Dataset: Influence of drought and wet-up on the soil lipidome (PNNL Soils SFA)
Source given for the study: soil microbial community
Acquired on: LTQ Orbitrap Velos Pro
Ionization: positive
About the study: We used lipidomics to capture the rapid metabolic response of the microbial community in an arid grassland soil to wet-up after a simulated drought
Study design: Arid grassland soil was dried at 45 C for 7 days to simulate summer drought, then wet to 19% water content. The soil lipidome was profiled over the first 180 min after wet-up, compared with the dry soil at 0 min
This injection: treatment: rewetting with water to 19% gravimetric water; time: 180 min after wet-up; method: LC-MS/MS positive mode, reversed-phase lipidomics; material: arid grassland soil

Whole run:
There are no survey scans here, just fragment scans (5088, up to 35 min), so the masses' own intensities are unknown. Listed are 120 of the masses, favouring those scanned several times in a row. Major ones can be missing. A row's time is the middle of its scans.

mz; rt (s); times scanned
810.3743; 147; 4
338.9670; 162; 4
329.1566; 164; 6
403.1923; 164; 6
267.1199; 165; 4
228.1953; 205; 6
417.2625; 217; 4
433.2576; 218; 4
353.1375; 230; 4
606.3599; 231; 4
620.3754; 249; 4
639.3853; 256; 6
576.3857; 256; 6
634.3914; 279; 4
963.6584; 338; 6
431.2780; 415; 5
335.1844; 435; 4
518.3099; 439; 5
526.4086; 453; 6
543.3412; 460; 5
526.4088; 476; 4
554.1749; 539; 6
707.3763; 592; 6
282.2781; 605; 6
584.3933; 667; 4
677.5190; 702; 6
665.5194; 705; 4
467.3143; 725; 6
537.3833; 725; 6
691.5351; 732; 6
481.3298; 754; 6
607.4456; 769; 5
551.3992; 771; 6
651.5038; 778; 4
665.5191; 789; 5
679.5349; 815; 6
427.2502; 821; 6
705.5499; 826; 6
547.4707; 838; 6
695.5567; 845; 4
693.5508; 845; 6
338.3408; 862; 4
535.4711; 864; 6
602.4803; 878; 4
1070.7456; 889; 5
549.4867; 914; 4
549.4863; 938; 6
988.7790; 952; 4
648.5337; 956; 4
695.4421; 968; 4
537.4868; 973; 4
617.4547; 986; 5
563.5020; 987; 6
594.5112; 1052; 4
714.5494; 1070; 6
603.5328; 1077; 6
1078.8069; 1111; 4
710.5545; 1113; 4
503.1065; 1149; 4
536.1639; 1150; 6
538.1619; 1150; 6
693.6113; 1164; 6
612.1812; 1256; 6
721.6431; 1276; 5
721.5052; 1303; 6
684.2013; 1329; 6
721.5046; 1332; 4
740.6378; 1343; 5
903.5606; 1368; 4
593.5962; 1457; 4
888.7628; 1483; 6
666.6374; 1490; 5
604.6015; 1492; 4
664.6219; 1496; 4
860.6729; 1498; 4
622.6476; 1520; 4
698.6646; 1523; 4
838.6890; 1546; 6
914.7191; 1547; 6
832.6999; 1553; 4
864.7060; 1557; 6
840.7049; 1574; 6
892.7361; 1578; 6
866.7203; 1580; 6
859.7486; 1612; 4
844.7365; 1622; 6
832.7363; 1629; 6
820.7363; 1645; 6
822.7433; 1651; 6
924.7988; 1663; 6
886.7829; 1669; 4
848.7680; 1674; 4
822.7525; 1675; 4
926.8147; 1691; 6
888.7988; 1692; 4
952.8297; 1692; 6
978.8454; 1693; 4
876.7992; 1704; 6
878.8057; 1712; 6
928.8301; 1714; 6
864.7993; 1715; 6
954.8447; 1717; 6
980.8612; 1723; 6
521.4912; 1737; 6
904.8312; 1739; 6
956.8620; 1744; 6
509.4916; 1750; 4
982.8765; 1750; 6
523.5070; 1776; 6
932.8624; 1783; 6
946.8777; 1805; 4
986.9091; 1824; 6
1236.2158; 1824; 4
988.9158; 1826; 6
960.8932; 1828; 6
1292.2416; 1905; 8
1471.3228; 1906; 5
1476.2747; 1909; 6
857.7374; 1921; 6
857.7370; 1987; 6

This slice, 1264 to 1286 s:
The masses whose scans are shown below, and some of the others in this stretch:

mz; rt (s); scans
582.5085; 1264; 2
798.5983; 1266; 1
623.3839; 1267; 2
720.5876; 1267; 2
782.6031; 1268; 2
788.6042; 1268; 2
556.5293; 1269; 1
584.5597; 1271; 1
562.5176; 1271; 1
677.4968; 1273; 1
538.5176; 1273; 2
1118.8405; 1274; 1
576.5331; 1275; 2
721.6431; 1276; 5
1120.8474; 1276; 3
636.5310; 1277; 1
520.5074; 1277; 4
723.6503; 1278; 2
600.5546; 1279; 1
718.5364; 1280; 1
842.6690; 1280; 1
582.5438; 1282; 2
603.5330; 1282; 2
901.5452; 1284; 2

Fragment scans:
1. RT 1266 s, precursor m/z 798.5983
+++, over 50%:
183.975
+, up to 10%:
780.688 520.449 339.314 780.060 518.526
Best ion formula, uncertain: C45H85NO8P+. A better scan would help confirm this. Some main peaks are unassigned, so the spectrum may be mixed.

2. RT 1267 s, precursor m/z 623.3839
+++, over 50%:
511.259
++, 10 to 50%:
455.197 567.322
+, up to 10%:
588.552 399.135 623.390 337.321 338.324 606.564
Mass differences fit C4H8 to 567.322. Ranked ion formulas (unconfirmed): C28H55N4O11+, score 0.09. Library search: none.

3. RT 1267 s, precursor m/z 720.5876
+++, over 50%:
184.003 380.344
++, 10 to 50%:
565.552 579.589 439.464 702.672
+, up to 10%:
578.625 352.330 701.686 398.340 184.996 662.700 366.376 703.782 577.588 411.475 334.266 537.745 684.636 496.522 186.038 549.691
Best ion formula, uncertain: C40H83NO7P+.

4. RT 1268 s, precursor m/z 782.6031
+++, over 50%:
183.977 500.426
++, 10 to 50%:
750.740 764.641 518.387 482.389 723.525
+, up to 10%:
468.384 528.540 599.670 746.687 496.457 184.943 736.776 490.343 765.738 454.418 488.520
Best ion formula, uncertain: C45H85NO7P+. A better scan would help confirm this.

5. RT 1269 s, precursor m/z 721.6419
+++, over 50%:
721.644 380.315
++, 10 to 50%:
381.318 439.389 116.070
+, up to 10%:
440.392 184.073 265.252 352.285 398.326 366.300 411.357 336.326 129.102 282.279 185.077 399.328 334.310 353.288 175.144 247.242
Small ions: 116.070 C5H10NO2+. Ranked ion formulas (unconfirmed): C44H85N2O5+, score 0.14. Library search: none.

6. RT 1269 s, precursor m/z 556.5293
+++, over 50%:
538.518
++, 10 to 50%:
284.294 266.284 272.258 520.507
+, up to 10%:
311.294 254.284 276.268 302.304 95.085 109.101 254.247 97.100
Probably Cer 34:0;O3, C34H69NO4, as [M+H]+.
Peak assignments: 266.284 C18H36N+; 272.258 C16H34NO2+; 284.294 C18H38NO+; 311.294 C20H39O2+; 520.507 C34H66NO2+ (2 H2O lost); 538.518 C34H68NO3+ (H2O lost)

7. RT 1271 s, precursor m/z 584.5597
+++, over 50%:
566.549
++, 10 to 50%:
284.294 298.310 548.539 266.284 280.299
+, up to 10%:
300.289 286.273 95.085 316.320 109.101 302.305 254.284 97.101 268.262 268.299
Tentatively the lipid Cer 36:0;O3 (C36H73NO4, [M+H]+).
Peak assignments: 266.284 C18H36N+; 280.299 C19H38N+; 284.294 C18H38NO+; 286.273 C17H36NO2+; 298.310 C19H40NO+; 300.289 C18H38NO2+; 548.539 C36H70NO2+ (2 H2O lost); 566.549 C36H72NO3+ (H2O lost)

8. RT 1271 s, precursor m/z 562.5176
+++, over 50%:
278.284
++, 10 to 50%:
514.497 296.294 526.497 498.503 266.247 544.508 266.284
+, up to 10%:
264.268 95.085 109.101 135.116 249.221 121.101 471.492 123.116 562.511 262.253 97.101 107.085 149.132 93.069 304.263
Tentatively the lipid Cer 36:3;O2 (C36H67NO3, [M+H]+).
Peak assignments: 264.268 C18H34N+; 266.247 C17H32NO+; 266.284 C18H36N+; 278.284 C19H36N+; 296.294 C19H38NO+; 498.503 C35H64N+ (CH2O2 + H2O lost); 514.497 C35H64NO+ (CH4O2 lost); 526.497 C36H64NO+ (2 H2O lost); 544.508 C36H66NO2+ (H2O lost)

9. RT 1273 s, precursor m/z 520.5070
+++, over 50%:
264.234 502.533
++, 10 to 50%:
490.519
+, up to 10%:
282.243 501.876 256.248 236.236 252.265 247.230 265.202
The ion is C34H66NO2+. A better scan would help confirm this. Some main peaks are unassigned, so the spectrum may be mixed.

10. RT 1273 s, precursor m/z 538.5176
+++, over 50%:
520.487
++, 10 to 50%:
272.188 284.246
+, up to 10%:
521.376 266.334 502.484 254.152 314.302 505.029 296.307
Appears at about the same time as scan 6, and the two masses fit one molecule, C34H69NO4, as [M+H]+ there and [M+H-H2O]+ here. So this ion is probably C34H68NO3+.

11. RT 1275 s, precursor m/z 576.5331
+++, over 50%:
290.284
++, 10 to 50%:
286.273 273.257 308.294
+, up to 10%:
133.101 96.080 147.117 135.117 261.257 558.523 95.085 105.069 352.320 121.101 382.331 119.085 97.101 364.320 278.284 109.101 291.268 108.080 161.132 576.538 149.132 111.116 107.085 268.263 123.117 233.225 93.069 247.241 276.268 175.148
Probably Cer 37:3;O2, C37H69NO3, as [M+H]+.
Peak assignments: 96.080 C6H10N+; 133.101 C10H13+; 147.117 C11H15+; 273.257 C20H33+; 286.273 C17H36NO2+; 290.284 C20H36N+; 308.294 C20H38NO+; 576.538 C37H70NO3+ (precursor)

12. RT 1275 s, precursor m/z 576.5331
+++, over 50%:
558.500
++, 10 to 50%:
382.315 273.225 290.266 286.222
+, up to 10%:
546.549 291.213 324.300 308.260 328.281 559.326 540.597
The ion is C37H70NO3+. A better scan would help confirm this.
Peak assignments: 558.500 C37H66O3+•

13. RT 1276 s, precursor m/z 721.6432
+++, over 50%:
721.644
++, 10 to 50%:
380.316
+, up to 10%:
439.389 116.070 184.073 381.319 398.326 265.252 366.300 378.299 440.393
Ranked ion formulas (unconfirmed): C44H85N2O5+, score 0.74. Assuming C44H85N2O5+: assigned ions: 439.389 C26H51N2O3+, 398.326 C23H44NO4+, 380.316 C23H42NO3+, 265.252 C18H33O+, 116.070 C5H10NO2+. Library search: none.

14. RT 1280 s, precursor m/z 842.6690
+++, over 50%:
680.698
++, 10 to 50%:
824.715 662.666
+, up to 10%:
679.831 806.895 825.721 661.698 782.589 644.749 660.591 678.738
Best ion formula, uncertain: C48H92NO10+. A better scan would help confirm this.

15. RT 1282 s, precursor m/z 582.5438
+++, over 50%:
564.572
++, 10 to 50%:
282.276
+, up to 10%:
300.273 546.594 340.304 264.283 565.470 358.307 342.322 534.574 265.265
Best ion formula, uncertain: C36H72NO4+. A better scan would help confirm this. Some main peaks are unassigned, so the spectrum may be mixed.

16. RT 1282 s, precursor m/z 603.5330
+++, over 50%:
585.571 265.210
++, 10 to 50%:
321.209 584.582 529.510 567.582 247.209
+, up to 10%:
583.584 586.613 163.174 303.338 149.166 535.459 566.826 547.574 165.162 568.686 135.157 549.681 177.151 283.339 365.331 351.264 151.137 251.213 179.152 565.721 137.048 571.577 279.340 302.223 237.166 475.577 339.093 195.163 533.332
Best ion formula, uncertain: C39H71O4+. Some main peaks are unassigned, so the spectrum may be mixed.

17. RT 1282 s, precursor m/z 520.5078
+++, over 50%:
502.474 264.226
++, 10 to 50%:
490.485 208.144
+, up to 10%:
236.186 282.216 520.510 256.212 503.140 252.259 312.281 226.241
The ion is C34H66NO2+. A better scan would help confirm this.

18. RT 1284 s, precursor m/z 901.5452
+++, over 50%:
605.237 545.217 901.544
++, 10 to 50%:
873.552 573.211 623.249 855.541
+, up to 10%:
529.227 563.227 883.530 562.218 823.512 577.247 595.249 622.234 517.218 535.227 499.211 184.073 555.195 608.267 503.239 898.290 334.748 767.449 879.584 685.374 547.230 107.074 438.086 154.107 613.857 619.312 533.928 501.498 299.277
Best ion formula, uncertain: C55H73N4O7+.
Structure candidates for C55H72N4O7 [M+H]+, most likely first: C=Cc1c(C)c2cc3nc(c4c5[nH]c(cc6nc(cc1[nH]2)C(C=O)=C6CC)c(C)c5C(=O)C4(O)C(=O)OC)C(CCC(=O)OCC=C(C)CCCC(C)CCCC(C)CCCC(C)C)C3C: 43%; something else: 57%
Peak assignments: 545.217 C33H29N4O4+; 563.227 C33H31N4O5+; 573.211 C34H29N4O5+; 605.237 C35H33N4O6+; 623.249 C35H35N4O7+; 823.512 C53H67N4O4+ (C2H6O3 lost); 855.541 C54H71N4O5+ (CH2O2 lost); 873.552 C54H73N4O6+ (CO lost); 901.544 C55H73N4O7+ (precursor)

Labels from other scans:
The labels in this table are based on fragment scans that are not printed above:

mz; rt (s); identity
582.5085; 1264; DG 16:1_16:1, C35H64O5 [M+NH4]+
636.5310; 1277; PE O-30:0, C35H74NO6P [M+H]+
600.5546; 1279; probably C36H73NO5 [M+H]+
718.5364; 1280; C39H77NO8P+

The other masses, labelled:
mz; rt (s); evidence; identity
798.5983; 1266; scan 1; tentatively C45H85NO8P+ (the spectrum may be mixed)
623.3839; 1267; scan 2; unlabelled
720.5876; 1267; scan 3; tentatively C40H83NO7P+
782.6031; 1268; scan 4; tentatively C45H85NO7P+
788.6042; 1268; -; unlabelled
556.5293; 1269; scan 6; likely Cer 34:0;O3, C34H69NO4 [M+H]+
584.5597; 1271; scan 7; tentatively Cer 36:0;O3, C36H73NO4 [M+H]+
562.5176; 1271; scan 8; tentatively Cer 36:3;O2, C36H67NO3 [M+H]+
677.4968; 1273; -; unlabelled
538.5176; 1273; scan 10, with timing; probably [M+H-H2O]+ of the molecule that gives 556.5293 (likely Cer 34:0;O3)
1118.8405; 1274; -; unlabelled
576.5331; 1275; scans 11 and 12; likely Cer 37:3;O2, C37H69NO3 [M+H]+
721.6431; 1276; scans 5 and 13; unlabelled
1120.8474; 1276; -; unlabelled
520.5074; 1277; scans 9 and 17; probably C34H66NO2+ (the spectrum may be mixed)
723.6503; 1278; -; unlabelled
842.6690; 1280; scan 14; tentatively C48H92NO10+
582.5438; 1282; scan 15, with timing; probably [M+H-H2O]+ of the molecule that gives 600.5546 (C36H73NO5)
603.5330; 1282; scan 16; tentatively C39H71O4+ (the spectrum may be mixed)
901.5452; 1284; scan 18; tentatively C55H73N4O7+

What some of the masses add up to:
- At 1269 s, 2 masses probably come from one molecule, likely Cer 34:0;O3 (C34H69NO4): 556.5293 [M+H]+ and 538.5176 [M+H-H2O]+.
- At 1279 s, 2 masses probably come from one molecule, C36H73NO5: 600.5546 [M+H]+ and 582.5438 [M+H-H2O]+.